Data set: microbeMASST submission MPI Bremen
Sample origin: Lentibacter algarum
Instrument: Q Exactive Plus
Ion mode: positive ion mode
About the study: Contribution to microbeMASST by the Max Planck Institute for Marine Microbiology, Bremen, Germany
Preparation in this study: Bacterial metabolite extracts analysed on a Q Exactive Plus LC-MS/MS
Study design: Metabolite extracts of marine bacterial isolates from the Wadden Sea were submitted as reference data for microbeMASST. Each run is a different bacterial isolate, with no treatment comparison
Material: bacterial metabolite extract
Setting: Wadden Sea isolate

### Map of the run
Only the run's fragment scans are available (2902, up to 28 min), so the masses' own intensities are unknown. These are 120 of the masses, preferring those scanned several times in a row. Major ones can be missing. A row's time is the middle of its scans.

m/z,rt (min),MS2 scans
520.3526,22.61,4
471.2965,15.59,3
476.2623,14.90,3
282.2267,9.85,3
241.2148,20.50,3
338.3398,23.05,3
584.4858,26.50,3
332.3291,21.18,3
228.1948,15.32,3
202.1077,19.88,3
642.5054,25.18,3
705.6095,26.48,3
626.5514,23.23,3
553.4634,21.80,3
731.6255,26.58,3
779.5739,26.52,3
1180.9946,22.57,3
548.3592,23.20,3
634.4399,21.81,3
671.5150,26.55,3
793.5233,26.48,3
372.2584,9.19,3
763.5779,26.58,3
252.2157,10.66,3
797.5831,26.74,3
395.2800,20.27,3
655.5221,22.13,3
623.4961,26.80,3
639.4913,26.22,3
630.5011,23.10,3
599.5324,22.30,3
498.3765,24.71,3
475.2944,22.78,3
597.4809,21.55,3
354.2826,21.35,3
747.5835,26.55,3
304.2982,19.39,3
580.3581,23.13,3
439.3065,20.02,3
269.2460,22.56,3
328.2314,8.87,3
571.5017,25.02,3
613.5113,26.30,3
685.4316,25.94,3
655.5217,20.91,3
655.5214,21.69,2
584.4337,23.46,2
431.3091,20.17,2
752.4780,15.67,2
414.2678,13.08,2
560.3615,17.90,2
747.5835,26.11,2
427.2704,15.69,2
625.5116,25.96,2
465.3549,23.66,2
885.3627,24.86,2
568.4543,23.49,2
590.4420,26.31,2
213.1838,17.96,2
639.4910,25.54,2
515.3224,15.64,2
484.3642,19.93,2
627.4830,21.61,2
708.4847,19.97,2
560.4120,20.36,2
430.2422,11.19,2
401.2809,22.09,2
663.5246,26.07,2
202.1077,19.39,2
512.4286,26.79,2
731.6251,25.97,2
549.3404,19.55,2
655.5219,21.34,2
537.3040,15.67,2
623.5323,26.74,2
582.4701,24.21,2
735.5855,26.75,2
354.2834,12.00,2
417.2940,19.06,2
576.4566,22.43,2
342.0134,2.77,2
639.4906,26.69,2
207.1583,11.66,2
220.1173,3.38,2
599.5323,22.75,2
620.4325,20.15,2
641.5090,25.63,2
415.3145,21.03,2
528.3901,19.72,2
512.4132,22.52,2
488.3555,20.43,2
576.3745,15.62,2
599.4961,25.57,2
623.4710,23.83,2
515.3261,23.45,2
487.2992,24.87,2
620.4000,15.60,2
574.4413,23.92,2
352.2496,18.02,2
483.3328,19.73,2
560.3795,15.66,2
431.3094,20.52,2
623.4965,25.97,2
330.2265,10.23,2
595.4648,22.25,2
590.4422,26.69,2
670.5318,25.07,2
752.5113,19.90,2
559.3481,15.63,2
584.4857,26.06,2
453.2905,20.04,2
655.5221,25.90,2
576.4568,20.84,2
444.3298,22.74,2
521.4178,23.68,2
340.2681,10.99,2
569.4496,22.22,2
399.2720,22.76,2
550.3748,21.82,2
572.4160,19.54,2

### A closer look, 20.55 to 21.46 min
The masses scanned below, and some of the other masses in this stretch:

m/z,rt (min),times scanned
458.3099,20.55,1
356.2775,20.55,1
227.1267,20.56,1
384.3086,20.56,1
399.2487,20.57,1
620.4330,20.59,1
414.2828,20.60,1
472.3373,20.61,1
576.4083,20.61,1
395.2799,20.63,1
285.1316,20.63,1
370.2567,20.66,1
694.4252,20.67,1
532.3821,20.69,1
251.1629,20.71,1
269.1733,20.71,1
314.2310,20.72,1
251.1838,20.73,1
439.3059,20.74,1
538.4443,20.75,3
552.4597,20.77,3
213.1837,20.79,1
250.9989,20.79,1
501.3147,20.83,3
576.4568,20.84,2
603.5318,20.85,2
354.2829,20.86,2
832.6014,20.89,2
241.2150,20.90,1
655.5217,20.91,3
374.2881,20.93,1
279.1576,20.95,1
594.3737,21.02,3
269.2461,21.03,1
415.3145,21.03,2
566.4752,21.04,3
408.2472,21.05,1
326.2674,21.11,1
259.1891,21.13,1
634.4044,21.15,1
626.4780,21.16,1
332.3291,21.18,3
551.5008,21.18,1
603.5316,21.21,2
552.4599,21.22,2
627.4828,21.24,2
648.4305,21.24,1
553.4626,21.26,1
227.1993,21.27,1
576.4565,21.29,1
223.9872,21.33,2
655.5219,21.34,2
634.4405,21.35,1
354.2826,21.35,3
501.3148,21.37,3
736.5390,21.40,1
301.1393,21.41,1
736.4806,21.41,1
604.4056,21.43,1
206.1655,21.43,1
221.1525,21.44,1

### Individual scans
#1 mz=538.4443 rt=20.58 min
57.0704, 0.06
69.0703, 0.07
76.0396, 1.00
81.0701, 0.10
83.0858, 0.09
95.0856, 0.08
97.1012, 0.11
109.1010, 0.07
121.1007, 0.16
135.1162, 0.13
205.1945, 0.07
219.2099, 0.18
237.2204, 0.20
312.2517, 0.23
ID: The ion is C32H60NO5+. Confidence 1.00.
Assigned peaks: m/z 57.0704 C4H9+; m/z 69.0703 C5H9+; m/z 76.0396 C2H6NO2+; m/z 81.0701 C6H9+; m/z 83.0858 C6H11+; m/z 95.0856 C7H11+; m/z 97.1012 C7H13+; m/z 109.1010 C8H13+; m/z 121.1007 C9H13+; m/z 135.1162 C10H15+; m/z 205.1945 C15H25+; m/z 219.2099 C16H27+; m/z 237.2204 C16H29O+; m/z 312.2517 C18H34NO3+

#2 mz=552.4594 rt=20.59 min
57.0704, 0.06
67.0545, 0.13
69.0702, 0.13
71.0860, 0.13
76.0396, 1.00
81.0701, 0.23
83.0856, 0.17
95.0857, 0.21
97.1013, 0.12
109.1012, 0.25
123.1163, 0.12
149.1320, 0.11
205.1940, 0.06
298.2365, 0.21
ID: The ion is C33H62NO5+. Confidence 1.00. Class: Carboxylic acids and derivatives.
Assigned peaks: m/z 57.0704 C4H9+; m/z 67.0545 C5H7+; m/z 69.0702 C5H9+; m/z 71.0860 C5H11+; m/z 76.0396 C2H6NO2+; m/z 81.0701 C6H9+; m/z 83.0856 C6H11+; m/z 95.0857 C7H11+; m/z 97.1013 C7H13+; m/z 109.1012 C8H13+; m/z 123.1163 C9H15+; m/z 149.1320 C11H17+; m/z 205.1940 C15H25+; m/z 298.2365 C17H32NO3+

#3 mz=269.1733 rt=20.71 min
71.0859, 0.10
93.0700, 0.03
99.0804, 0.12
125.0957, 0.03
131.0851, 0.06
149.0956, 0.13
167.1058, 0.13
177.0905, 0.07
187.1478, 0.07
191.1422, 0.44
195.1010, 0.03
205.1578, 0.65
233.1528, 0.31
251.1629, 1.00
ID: C15H25O4+; most likely C15H24O4 as [M+H]+. No structure assigned. Confidence 0.80.
Assigned peaks: m/z 71.0859 C5H11+; m/z 99.0804 C6H11O+; m/z 131.0851 C10H11+; m/z 149.0956 C10H13O+; m/z 167.1058 C10H15O2+; m/z 187.1478 C14H19+; m/z 191.1422 C13H19O+ loss of C2H6O3; m/z 205.1578 C14H21O+ loss of CH2O2 + H2O; m/z 233.1528 C15H21O2+ loss of 2 H2O; m/z 251.1629 C15H23O3+ loss of H2O

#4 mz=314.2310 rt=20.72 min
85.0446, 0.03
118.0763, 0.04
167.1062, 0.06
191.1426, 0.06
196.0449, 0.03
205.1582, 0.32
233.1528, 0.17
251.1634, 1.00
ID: C17H32NO4+; most likely C17H28O4 as [M+NH4]+. No structure assigned. Confidence 0.98.
Chance of each structure for C17H28O4 [M+NH4]+: CCOC1OC2OC3(C)CCC4C(C)CCC(C1C)C24O3 (5%); ethyl 4-oxo-5-(3-oxo-2-pentylcyclopentyl)pentanoate, CCCCCC1C(=O)CCC1CC(=O)CCC(=O)OCC (4%); CCOC(=O)C(CC1C(=O)C(C(C)C)CCC1C)C(C)=O (4%); C=C(CCC1CC(=O)OC1CCCCCC)C(=O)OCC (3%); not listed (84%)
Assigned peaks: m/z 167.1062 C10H15O2+; m/z 205.1582 C14H21O+; m/z 233.1528 C15H21O2+; m/z 251.1634 C15H23O3+

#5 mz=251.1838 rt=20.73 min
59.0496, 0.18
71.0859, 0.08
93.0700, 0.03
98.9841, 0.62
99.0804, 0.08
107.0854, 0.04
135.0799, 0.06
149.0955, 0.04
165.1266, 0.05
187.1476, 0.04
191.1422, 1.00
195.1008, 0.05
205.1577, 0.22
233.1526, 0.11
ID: The ion is C12H27O5+. This scan alone may not settle the call. Much of the strong signal is not assigned to this ion.

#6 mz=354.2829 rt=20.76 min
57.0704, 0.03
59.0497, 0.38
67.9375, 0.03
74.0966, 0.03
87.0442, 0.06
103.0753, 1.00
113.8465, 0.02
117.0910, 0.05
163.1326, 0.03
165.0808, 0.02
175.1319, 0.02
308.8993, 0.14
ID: C17H40NO6+; most likely C17H36O6 as [M+NH4]+. No structure assigned. Confidence 0.93. Class: Organooxygen compounds.
Chance of each structure for C17H36O6 [M+NH4]+: CCCCOCCOCCOCOCCOCCOCCCC (33%); not listed (67%)
Assigned peaks: m/z 59.0497 C3H7O+; m/z 87.0442 C4H7O2+; m/z 103.0753 C5H11O2+; m/z 117.0910 C6H13O2+

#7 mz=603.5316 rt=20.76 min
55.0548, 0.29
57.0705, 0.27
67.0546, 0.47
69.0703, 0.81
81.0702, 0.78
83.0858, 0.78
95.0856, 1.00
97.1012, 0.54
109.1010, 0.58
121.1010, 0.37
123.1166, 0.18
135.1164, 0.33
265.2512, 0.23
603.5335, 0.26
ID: C39H71O4+; most likely C39H72O5 as [M+H-H2O]+. No structure assigned. Confidence 0.95. Class: Glycerolipids.
Assigned peaks: m/z 55.0548 C4H7+; m/z 57.0705 C4H9+; m/z 67.0546 C5H7+; m/z 69.0703 C5H9+; m/z 81.0702 C6H9+; m/z 83.0858 C6H11+; m/z 95.0856 C7H11+; m/z 97.1012 C7H13+; m/z 109.1010 C8H13+; m/z 121.1010 C9H13+; m/z 123.1166 C9H15+; m/z 135.1164 C10H15+; m/z 265.2512 C18H33O+; m/z 603.5335 C39H71O4+ precursor

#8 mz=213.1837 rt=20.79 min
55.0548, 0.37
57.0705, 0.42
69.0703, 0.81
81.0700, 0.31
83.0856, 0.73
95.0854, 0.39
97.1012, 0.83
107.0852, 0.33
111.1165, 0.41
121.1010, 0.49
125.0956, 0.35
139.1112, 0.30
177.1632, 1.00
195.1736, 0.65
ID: The ion is C13H25O2+. Confidence 1.00.
Chance of each structure: 13-Hydroxytridecanoic acid, O=C(O)CCCCCCCCCCCCO as [M+H-H2O]+ (4%); delta-Tridecalactone, CCCCCCCCC1CCCC(=O)O1 as [M+H]+ (4%); 8-hydroxytridecanoic acid, CCCCCC(O)CCCCCCC(=O)O as [M+H-H2O]+ (3%); not listed (89%)
Assigned peaks: m/z 55.0548 C4H7+; m/z 57.0705 C4H9+; m/z 69.0703 C5H9+; m/z 81.0700 C6H9+; m/z 83.0856 C6H11+; m/z 95.0854 C7H11+; m/z 97.1012 C7H13+; m/z 107.0852 C8H11+; m/z 111.1165 C8H15+; m/z 125.0956 C8H13O+ loss of C5H12O; m/z 139.1112 C9H15O+ loss of C4H10O; m/z 177.1632 C13H21+ loss of 2 H2O; m/z 195.1736 C13H23O+ loss of H2O

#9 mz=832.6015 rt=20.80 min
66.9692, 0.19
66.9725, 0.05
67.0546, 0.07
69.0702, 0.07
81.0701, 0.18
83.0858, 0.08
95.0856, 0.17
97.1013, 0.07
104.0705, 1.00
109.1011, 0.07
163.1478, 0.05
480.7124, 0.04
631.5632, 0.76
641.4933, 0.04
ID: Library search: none. No confident formula. By mass alone: 163.1478 C12H19+, 109.1011 C8H13+, 104.0705 C4H10NO2+, 97.1013 C7H13+, 95.0856 C7H11+, 83.0858 C6H11+, 81.0701 C6H9+, 69.0702 C5H9+, 67.0546 C5H7+.

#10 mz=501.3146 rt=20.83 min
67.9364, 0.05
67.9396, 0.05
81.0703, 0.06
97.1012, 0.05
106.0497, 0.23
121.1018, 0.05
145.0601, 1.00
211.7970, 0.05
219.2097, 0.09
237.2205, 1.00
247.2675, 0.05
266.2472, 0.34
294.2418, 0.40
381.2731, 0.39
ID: C25H45N2O8+; most likely C25H44N2O8 as [M+H]+. No structure assigned. Confidence 0.76.
Assigned peaks: m/z 81.0703 C6H9+; m/z 97.1012 C7H13+; m/z 106.0497 C3H8NO3+; m/z 121.1018 C9H13+; m/z 145.0601 C5H9N2O3+; m/z 219.2097 C16H27+; m/z 237.2205 C16H29O+; m/z 266.2472 C17H32NO+; m/z 294.2418 C18H32NO2+; m/z 381.2731 C21H37N2O4+

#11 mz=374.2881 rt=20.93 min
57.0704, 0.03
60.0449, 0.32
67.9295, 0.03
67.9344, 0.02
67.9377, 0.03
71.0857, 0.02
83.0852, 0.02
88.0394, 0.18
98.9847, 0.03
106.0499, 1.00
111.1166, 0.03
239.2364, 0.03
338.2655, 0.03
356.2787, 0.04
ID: Level 3: related to the [M+H]+ ion of 3-hydroxyhexadecanoyl serine, CCCCCCCCCCCCCC(O)CC(=O)NC(CO)C(=O)O, with +CH2 (+14.0157 Da). So [M+H]+ of C20H39NO5. Probably one more CH2 (methylated form or homolog); the site is not known. The link is tentative.
Assigned peaks: m/z 57.0704 C4H9+; m/z 60.0449 C2H6NO+; m/z 71.0857 C5H11+; m/z 83.0852 C6H11+; m/z 88.0394 C3H6NO2+; m/z 106.0499 C3H8NO3+; m/z 111.1166 C8H15+; m/z 356.2787 C20H38NO4+ loss of H2O

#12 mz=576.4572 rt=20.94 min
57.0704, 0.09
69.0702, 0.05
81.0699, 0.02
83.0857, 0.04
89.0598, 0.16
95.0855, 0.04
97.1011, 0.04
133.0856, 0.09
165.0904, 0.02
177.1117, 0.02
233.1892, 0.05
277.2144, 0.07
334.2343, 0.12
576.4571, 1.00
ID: Tentatively CC(C)CCCCCCCCCCCC(=O)OC(CCCCCCCCCCC(C)C)CC(=O)NCC(=O)O or a related isomer (C33H63NO5, [M+Na]+). Confidence 0.52. Class: Carboxylic acids and derivatives. This ion alone may not settle the call.
Assigned peaks: m/z 57.0704 C4H9+; m/z 69.0702 C5H9+; m/z 81.0699 C6H9+; m/z 83.0857 C6H11+; m/z 95.0855 C7H11+; m/z 97.1011 C7H13+; m/z 165.0904 C10H13O2+; m/z 233.1892 C16H25O+; m/z 277.2144 C16H30NaO2+; m/z 334.2343 C18H33NNaO3+; m/z 576.4571 C33H63NNaO5+ precursor

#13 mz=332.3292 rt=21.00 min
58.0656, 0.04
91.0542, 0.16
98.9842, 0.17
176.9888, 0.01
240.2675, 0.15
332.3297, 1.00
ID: Benzyl-dimethyl-tetradecylammonium, CCCCCCCCCCCCCC[N+](C)(C)Cc1ccccc1 or a close isomer (C23H42N, [M]+). Confidence 0.97. Class: Benzene and substituted derivatives.
Assigned peaks: m/z 58.0656 C3H8N+; m/z 91.0542 C7H7+; m/z 240.2675 C16H34N+ loss of C7H8; m/z 332.3297 C23H42N+ precursor

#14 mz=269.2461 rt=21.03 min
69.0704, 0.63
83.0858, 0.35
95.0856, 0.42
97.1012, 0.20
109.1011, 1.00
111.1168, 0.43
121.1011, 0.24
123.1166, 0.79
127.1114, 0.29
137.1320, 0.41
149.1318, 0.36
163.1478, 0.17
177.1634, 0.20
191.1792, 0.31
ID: C17H33O2+; most likely C17H32O2 as [M+H]+. No structure assigned. Confidence 0.86.
Chance of each structure for C17H32O2 [M+H]+: CC(O)CC1C(C)(O)CCC2C(C)(C)CCCC21C (16%); not listed (84%)
Assigned peaks: m/z 69.0704 C5H9+; m/z 83.0858 C6H11+; m/z 95.0856 C7H11+; m/z 97.1012 C7H13+; m/z 109.1011 C8H13+; m/z 111.1168 C8H15+; m/z 121.1011 C9H13+; m/z 123.1166 C9H15+; m/z 127.1114 C8H15O+; m/z 137.1320 C10H17+; m/z 191.1792 C14H23+

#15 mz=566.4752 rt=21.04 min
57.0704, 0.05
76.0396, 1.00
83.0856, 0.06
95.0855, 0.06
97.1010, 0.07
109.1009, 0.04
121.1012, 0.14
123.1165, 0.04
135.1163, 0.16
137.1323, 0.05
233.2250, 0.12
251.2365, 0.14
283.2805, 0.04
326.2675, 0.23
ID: The ion is C34H64NO5+. Confidence 1.00. Class: Carboxylic acids and derivatives.
Assigned peaks: m/z 57.0704 C4H9+; m/z 76.0396 C2H6NO2+; m/z 83.0856 C6H11+; m/z 95.0855 C7H11+; m/z 97.1010 C7H13+; m/z 109.1009 C8H13+; m/z 121.1012 C9H13+; m/z 123.1165 C9H15+; m/z 135.1163 C10H15+; m/z 137.1323 C10H17+; m/z 233.2250 C17H29+; m/z 251.2365 C17H31O+; m/z 326.2675 C19H36NO3+

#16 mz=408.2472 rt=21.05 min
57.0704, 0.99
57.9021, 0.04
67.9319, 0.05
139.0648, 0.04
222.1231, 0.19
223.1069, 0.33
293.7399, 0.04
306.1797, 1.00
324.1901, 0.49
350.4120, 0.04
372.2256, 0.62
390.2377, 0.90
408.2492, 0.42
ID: Best ion formula, uncertain: C21H34N3O5+. Confidence 0.83.
Assigned peaks: m/z 57.0704 C4H9+; m/z 222.1231 C11H16N3O2+; m/z 223.1069 C11H15N2O3+; m/z 306.1797 C16H24N3O3+; m/z 324.1901 C16H26N3O4+ loss of C5H8O; m/z 390.2377 C21H32N3O4+ loss of H2O; m/z 408.2492 C21H34N3O5+ precursor

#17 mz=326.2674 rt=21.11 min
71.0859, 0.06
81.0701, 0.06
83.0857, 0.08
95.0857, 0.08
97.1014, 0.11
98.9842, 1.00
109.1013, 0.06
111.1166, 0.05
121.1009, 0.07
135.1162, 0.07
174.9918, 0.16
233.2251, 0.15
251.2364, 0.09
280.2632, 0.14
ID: The ion is C19H36NO3+. Much of the strong signal is not assigned to this ion.

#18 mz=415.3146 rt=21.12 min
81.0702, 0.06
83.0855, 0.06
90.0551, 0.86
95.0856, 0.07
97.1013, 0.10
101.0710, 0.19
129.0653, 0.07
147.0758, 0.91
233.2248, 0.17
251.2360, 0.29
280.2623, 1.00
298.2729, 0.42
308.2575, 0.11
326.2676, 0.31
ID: C22H43N2O5+; most likely C22H42N2O5 as [M+H]+. No structure assigned. Confidence 0.99. Class: Carboxylic acids and derivatives.
Assigned peaks: m/z 81.0702 C6H9+; m/z 83.0855 C6H11+; m/z 90.0551 C3H8NO2+; m/z 95.0856 C7H11+; m/z 97.1013 C7H13+; m/z 101.0710 C4H9N2O+; m/z 129.0653 C5H9N2O2+; m/z 147.0758 C5H11N2O3+; m/z 251.2360 C17H31O+; m/z 280.2623 C18H34NO+; m/z 298.2729 C18H36NO2+; m/z 308.2575 C19H34NO2+; m/z 326.2676 C19H36NO3+ loss of C3H7NO2

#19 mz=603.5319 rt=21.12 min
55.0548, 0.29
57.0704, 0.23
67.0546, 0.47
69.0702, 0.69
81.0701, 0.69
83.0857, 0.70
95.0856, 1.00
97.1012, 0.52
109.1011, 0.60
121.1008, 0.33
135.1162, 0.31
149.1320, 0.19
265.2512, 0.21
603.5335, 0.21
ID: C39H71O4+; most likely C39H72O5 as [M+H-H2O]+. No structure assigned. Confidence 0.95. Class: Glycerolipids.
Assigned peaks: m/z 55.0548 C4H7+; m/z 57.0704 C4H9+; m/z 67.0546 C5H7+; m/z 69.0702 C5H9+; m/z 81.0701 C6H9+; m/z 83.0857 C6H11+; m/z 95.0856 C7H11+; m/z 97.1012 C7H13+; m/z 109.1011 C8H13+; m/z 121.1008 C9H13+; m/z 135.1162 C10H15+; m/z 149.1320 C11H17+; m/z 265.2512 C18H33O+; m/z 603.5335 C39H71O4+ precursor

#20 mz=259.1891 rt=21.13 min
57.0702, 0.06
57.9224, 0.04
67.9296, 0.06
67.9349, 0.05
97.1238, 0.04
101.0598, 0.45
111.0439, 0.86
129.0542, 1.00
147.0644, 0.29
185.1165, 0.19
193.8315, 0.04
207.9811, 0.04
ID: Putatively dibutyladipate (C14H26O4, [M+H]+): CCCCOC(=O)CCCCC(=O)OCCCC.
Assigned peaks: m/z 101.0598 C5H9O2+; m/z 111.0439 C6H7O2+; m/z 129.0542 C6H9O3+; m/z 147.0644 C6H11O4+; m/z 185.1165 C10H17O3+ loss of C4H10O

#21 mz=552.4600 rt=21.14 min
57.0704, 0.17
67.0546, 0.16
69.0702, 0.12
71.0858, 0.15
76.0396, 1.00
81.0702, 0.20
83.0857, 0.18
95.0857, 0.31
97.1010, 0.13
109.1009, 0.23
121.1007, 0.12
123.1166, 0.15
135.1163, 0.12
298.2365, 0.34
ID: C33H62NO5+; most likely C33H61NO5 as [M+H]+. No structure assigned. Confidence 0.99.
Chance of each structure for C33H61NO5 [M+H]+: 2-[8-[(Z)-hexadec-9-enoyl]oxypentadecanoylamino]acetic acid, CCCCCCC=CCCCCCCCC(=O)OC(CCCCCCC)CCCCCCC(=O)NCC(=O)O (6%); 2-[8-[(Z)-pentadec-9-enoyl]oxyhexadecanoylamino]acetic acid, CCCCCC=CCCCCCCCC(=O)OC(CCCCCCCC)CCCCCCC(=O)NCC(=O)O (4%); not listed (90%)
Assigned peaks: m/z 57.0704 C4H9+; m/z 67.0546 C5H7+; m/z 69.0702 C5H9+; m/z 71.0858 C5H11+; m/z 76.0396 C2H6NO2+; m/z 81.0702 C6H9+; m/z 83.0857 C6H11+; m/z 95.0857 C7H11+; m/z 97.1010 C7H13+; m/z 109.1009 C8H13+; m/z 121.1007 C9H13+; m/z 123.1166 C9H15+; m/z 135.1163 C10H15+; m/z 298.2365 C17H32NO3+

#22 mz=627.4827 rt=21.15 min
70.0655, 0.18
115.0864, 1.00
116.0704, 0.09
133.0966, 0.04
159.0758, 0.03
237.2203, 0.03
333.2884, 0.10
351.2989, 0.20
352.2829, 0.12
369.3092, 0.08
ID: C35H65N2O7+; most likely C35H64N2O7 as [M+H]+. No structure assigned. The selected precursor is its M+2 isotope peak. Confidence 0.78.

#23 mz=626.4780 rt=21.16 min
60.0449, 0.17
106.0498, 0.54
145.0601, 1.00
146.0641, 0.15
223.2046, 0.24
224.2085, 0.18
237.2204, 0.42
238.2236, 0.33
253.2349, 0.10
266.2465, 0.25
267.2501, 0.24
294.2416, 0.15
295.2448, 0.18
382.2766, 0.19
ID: C35H65N2O7+; most likely C35H64N2O7 as [M+H]+. No structure assigned. Confidence 0.92. Class: Carboxylic acids and derivatives. The selected precursor is its M+1 isotope peak.

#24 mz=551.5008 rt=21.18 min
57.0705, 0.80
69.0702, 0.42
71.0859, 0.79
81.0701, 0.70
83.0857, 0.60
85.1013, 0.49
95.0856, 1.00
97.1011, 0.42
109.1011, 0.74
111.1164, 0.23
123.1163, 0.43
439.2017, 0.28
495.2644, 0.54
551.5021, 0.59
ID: The ion is C35H67O4+. Confidence 0.99.
Assigned peaks: m/z 57.0705 C4H9+; m/z 69.0702 C5H9+; m/z 71.0859 C5H11+; m/z 81.0701 C6H9+; m/z 83.0857 C6H11+; m/z 85.1013 C6H13+; m/z 95.0856 C7H11+; m/z 97.1011 C7H13+; m/z 109.1011 C8H13+; m/z 111.1164 C8H15+; m/z 123.1163 C9H15+; m/z 551.5021 C35H67O4+ precursor

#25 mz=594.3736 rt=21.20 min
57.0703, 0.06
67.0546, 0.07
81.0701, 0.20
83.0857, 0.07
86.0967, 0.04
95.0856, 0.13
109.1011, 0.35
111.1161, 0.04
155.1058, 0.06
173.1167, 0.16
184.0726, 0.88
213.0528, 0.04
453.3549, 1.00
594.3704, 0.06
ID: The ion is C29H57NO9P+. Confidence 1.00. Class: Glycerophospholipids.
Assigned peaks: m/z 57.0703 C4H9+; m/z 67.0546 C5H7+; m/z 81.0701 C6H9+; m/z 83.0857 C6H11+; m/z 95.0856 C7H11+; m/z 109.1011 C8H13+; m/z 155.1058 C9H15O2+; m/z 173.1167 C9H17O3+; m/z 184.0726 C5H15NO4P+; m/z 213.0528 C6H14O6P+; m/z 453.3549 C27H49O5+; m/z 594.3704 C29H57NO9P+ precursor

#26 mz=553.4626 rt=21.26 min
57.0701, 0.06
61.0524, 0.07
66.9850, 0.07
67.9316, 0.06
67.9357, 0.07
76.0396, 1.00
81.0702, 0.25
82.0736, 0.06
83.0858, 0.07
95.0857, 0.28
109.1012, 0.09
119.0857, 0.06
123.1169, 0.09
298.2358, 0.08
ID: Tentatively 2-[7-[(Z)-nonadec-9-enoyl]oxydodecanoylamino]acetic acid, CCCCCCCCCC=CCCCCCCCC(=O)OC(CCCCC)CCCCCC(=O)NCC(=O)O or a related isomer (C33H61NO5, [M+H]+). Confidence 0.51. Class: Carboxylic acids and derivatives. The selected precursor is its M+1 isotope peak.

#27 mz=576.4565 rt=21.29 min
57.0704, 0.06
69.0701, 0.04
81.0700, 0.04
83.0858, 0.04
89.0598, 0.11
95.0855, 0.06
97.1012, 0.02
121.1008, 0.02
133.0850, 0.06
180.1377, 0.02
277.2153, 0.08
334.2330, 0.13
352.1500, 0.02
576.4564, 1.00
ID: The ion is C33H63NNaO5+. Confidence 0.96. Class: Carboxylic acids and derivatives. This ion alone may not settle the call.
Assigned peaks: m/z 57.0704 C4H9+; m/z 69.0701 C5H9+; m/z 81.0700 C6H9+; m/z 83.0858 C6H11+; m/z 95.0855 C7H11+; m/z 97.1012 C7H13+; m/z 121.1008 C9H13+; m/z 180.1377 C11H18NO+; m/z 277.2153 C18H29O2+; m/z 576.4564 C33H63NNaO5+ precursor

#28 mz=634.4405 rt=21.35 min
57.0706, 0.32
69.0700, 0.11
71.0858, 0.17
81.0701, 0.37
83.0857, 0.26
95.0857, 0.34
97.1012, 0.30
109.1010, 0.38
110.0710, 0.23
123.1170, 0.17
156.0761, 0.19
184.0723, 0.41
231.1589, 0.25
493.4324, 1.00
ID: The ion is C33H65NO8P+. Confidence 0.99. Class: Glycerophospholipids.
Assigned peaks: m/z 57.0706 C4H9+; m/z 69.0700 C5H9+; m/z 71.0858 C5H11+; m/z 81.0701 C6H9+; m/z 83.0857 C6H11+; m/z 95.0857 C7H11+; m/z 97.1012 C7H13+; m/z 109.1010 C8H13+; m/z 123.1170 C9H15+; m/z 184.0723 C5H15NO4P+; m/z 231.1589 C12H23O4+

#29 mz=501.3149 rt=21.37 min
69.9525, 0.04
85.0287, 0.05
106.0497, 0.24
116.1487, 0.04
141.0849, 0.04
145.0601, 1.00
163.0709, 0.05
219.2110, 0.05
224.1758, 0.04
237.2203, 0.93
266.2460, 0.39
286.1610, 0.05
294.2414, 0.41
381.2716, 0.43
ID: C25H45N2O8+; most likely C25H44N2O8 as [M+H]+. No structure assigned. Confidence 0.76.
Assigned peaks: m/z 85.0287 C4H5O2+; m/z 106.0497 C3H8NO3+; m/z 145.0601 C5H9N2O3+; m/z 163.0709 C5H11N2O4+; m/z 219.2110 C16H27+; m/z 237.2203 C16H29O+; m/z 294.2414 C18H32NO2+

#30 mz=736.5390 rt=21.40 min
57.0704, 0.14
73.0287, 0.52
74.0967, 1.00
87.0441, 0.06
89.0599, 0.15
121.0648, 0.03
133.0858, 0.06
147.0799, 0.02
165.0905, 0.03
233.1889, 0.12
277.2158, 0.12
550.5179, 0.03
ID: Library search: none. Tentative formulas, best first: C46H75NO4P+ 0.11. By mass alone: 133.0858 C6H13O3+, 89.0599 C4H9O2+, 87.0441 C4H7O2+, 74.0967 C4H12N+, 73.0287 C3H5O2+, 57.0704 C4H9+.

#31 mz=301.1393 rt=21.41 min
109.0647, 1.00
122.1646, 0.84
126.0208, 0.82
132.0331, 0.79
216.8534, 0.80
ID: Best ion formula, uncertain: C16H22NaO4+. This scan alone may not settle the call.

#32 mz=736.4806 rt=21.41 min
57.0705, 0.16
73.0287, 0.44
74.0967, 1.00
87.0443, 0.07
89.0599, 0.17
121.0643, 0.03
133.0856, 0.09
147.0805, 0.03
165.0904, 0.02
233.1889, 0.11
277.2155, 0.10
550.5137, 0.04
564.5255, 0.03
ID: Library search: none. Tentative formulas, best first: C37H70NO13+ 0.63. Assuming C37H70NO13+: assigned product ions: 277.2155 C18H29O2+, 233.1889 C16H25O+, 133.0856 C6H13O3+, 89.0599 C4H9O2+, 87.0443 C4H7O2+, 73.0287 C3H5O2+, 57.0705 C4H9+.

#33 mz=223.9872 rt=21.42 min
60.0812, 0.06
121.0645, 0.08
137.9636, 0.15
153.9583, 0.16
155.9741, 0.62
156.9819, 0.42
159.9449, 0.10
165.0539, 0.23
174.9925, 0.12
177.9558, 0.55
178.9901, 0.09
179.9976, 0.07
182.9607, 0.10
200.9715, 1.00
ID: Likely inorganic or metal-containing ion. Confidence 0.80.

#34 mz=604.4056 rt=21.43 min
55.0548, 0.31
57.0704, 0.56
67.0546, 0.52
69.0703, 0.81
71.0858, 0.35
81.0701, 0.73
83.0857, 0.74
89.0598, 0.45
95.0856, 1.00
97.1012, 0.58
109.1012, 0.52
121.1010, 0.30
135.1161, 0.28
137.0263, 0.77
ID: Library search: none. No confident formula. By mass alone: 135.1161 C10H15+, 121.1010 C9H13+, 109.1012 C8H13+, 97.1012 C7H13+, 95.0856 C7H11+, 89.0598 C4H9O2+, 83.0857 C6H11+, 81.0701 C6H9+, 71.0858 C5H11+, 69.0703 C5H9+, 67.0546 C5H7+, 57.0704 C4H9+, 55.0548 C4H7+.

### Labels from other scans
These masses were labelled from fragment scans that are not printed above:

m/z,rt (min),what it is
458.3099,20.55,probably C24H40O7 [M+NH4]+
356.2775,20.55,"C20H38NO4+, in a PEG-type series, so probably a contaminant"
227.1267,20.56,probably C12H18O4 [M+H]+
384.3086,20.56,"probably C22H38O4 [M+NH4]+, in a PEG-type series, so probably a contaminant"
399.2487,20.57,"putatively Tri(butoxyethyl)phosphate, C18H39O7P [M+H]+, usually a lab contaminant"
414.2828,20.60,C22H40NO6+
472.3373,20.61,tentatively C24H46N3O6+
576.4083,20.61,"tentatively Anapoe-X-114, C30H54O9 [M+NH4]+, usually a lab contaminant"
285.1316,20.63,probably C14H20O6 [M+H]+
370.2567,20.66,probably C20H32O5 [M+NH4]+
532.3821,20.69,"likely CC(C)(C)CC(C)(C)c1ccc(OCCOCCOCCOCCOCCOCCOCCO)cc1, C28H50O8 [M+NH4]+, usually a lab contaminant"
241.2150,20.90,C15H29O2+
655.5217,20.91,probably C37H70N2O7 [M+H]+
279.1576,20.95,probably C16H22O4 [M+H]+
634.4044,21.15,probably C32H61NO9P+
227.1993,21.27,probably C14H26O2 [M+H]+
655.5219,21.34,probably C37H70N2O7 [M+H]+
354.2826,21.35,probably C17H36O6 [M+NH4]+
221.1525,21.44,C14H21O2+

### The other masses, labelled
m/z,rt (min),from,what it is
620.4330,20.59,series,"probably an ethoxylated polymer, in a series 44.026 Da apart in neutral mass"
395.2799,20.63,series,"probably an ethoxylated polymer, in a series 44.026 Da apart in neutral mass"
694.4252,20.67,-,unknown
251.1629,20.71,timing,probably [M+H-H2O]+ of the molecule that gives 269.1733 (C15H24O4)
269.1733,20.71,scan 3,probably C15H24O4 [M+H]+
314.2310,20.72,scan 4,probably C17H28O4 [M+NH4]+
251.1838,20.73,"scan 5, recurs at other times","probably C12H27O5+ (the spectrum may be mixed) (perhaps background, or a peak's tail)"
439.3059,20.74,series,"probably an ethoxylated polymer, in a series 44.026 Da apart in neutral mass"
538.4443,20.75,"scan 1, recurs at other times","C32H60NO5+ (perhaps background, or a peak's tail)"
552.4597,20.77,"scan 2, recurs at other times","C33H62NO5+ (perhaps background, or a peak's tail)"
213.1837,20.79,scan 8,C13H25O2+
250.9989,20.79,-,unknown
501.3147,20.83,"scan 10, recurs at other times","probably C25H44N2O8 [M+H]+ (perhaps background, or a peak's tail)"
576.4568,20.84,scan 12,"tentatively CC(C)CCCCCCCCCCCC(=O)OC(CCCCCCCCCCC(C)C)CC(=O)NCC(=O)O or an isomer, C33H63NO5 [M+Na]+"
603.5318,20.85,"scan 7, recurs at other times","probably C39H72O5 [M+H-H2O]+ (perhaps background, or a peak's tail)"
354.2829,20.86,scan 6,probably C17H36O6 [M+NH4]+
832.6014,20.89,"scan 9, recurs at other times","unknown (perhaps background, or a peak's tail)"
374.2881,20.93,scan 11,probably C20H39NO5 [M+H]+
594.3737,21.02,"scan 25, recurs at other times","C29H57NO9P+ (perhaps background, or a peak's tail)"
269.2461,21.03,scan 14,probably C17H32O2 [M+H]+
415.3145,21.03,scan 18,probably C22H42N2O5 [M+H]+
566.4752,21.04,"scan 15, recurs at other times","C34H64NO5+ (perhaps background, or a peak's tail)"
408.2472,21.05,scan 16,tentatively C21H34N3O5+
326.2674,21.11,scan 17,probably C19H36NO3+ (the spectrum may be mixed)
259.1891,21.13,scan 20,"putatively dibutyladipate, C14H26O4 [M+H]+, usually a lab contaminant"
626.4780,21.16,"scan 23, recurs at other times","perhaps an isotope peak of C35H65N2O7+ (perhaps background, or a peak's tail)"
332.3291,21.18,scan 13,"Benzyl-dimethyl-tetradecylammonium or an isomer, C23H42N [M]+, usually a lab contaminant"
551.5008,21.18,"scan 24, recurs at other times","C35H67O4+ (perhaps background, or a peak's tail)"
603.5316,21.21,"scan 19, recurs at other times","probably C39H72O5 [M+H-H2O]+ (perhaps background, or a peak's tail)"
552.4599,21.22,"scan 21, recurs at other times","probably C33H61NO5 [M+H]+ (perhaps background, or a peak's tail)"
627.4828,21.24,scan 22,perhaps an isotope peak of C35H65N2O7+
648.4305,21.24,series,"probably an ethoxylated polymer, in a series 44.026 Da apart in neutral mass"
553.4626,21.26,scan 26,perhaps an isotope peak of C33H62NO5+
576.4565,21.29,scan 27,probably C33H63NNaO5+
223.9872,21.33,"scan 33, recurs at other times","probably an inorganic or metal-containing ion (perhaps background, or a peak's tail)"
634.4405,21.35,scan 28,C33H65NO8P+
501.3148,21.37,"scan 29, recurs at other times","probably C25H44N2O8 [M+H]+ (perhaps background, or a peak's tail)"
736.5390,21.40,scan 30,unknown
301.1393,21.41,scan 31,tentatively C16H22NaO4+
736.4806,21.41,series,"probably an ethoxylated polymer, in a series 44.026 Da apart in neutral mass"
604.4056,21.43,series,"probably an ethoxylated polymer, in a series 44.026 Da apart in neutral mass"
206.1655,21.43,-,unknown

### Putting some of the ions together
- At 20.71 min, 2 masses probably come from one molecule, C15H24O4: 269.1733 [M+H]+ and 251.1629 [M+H-H2O]+.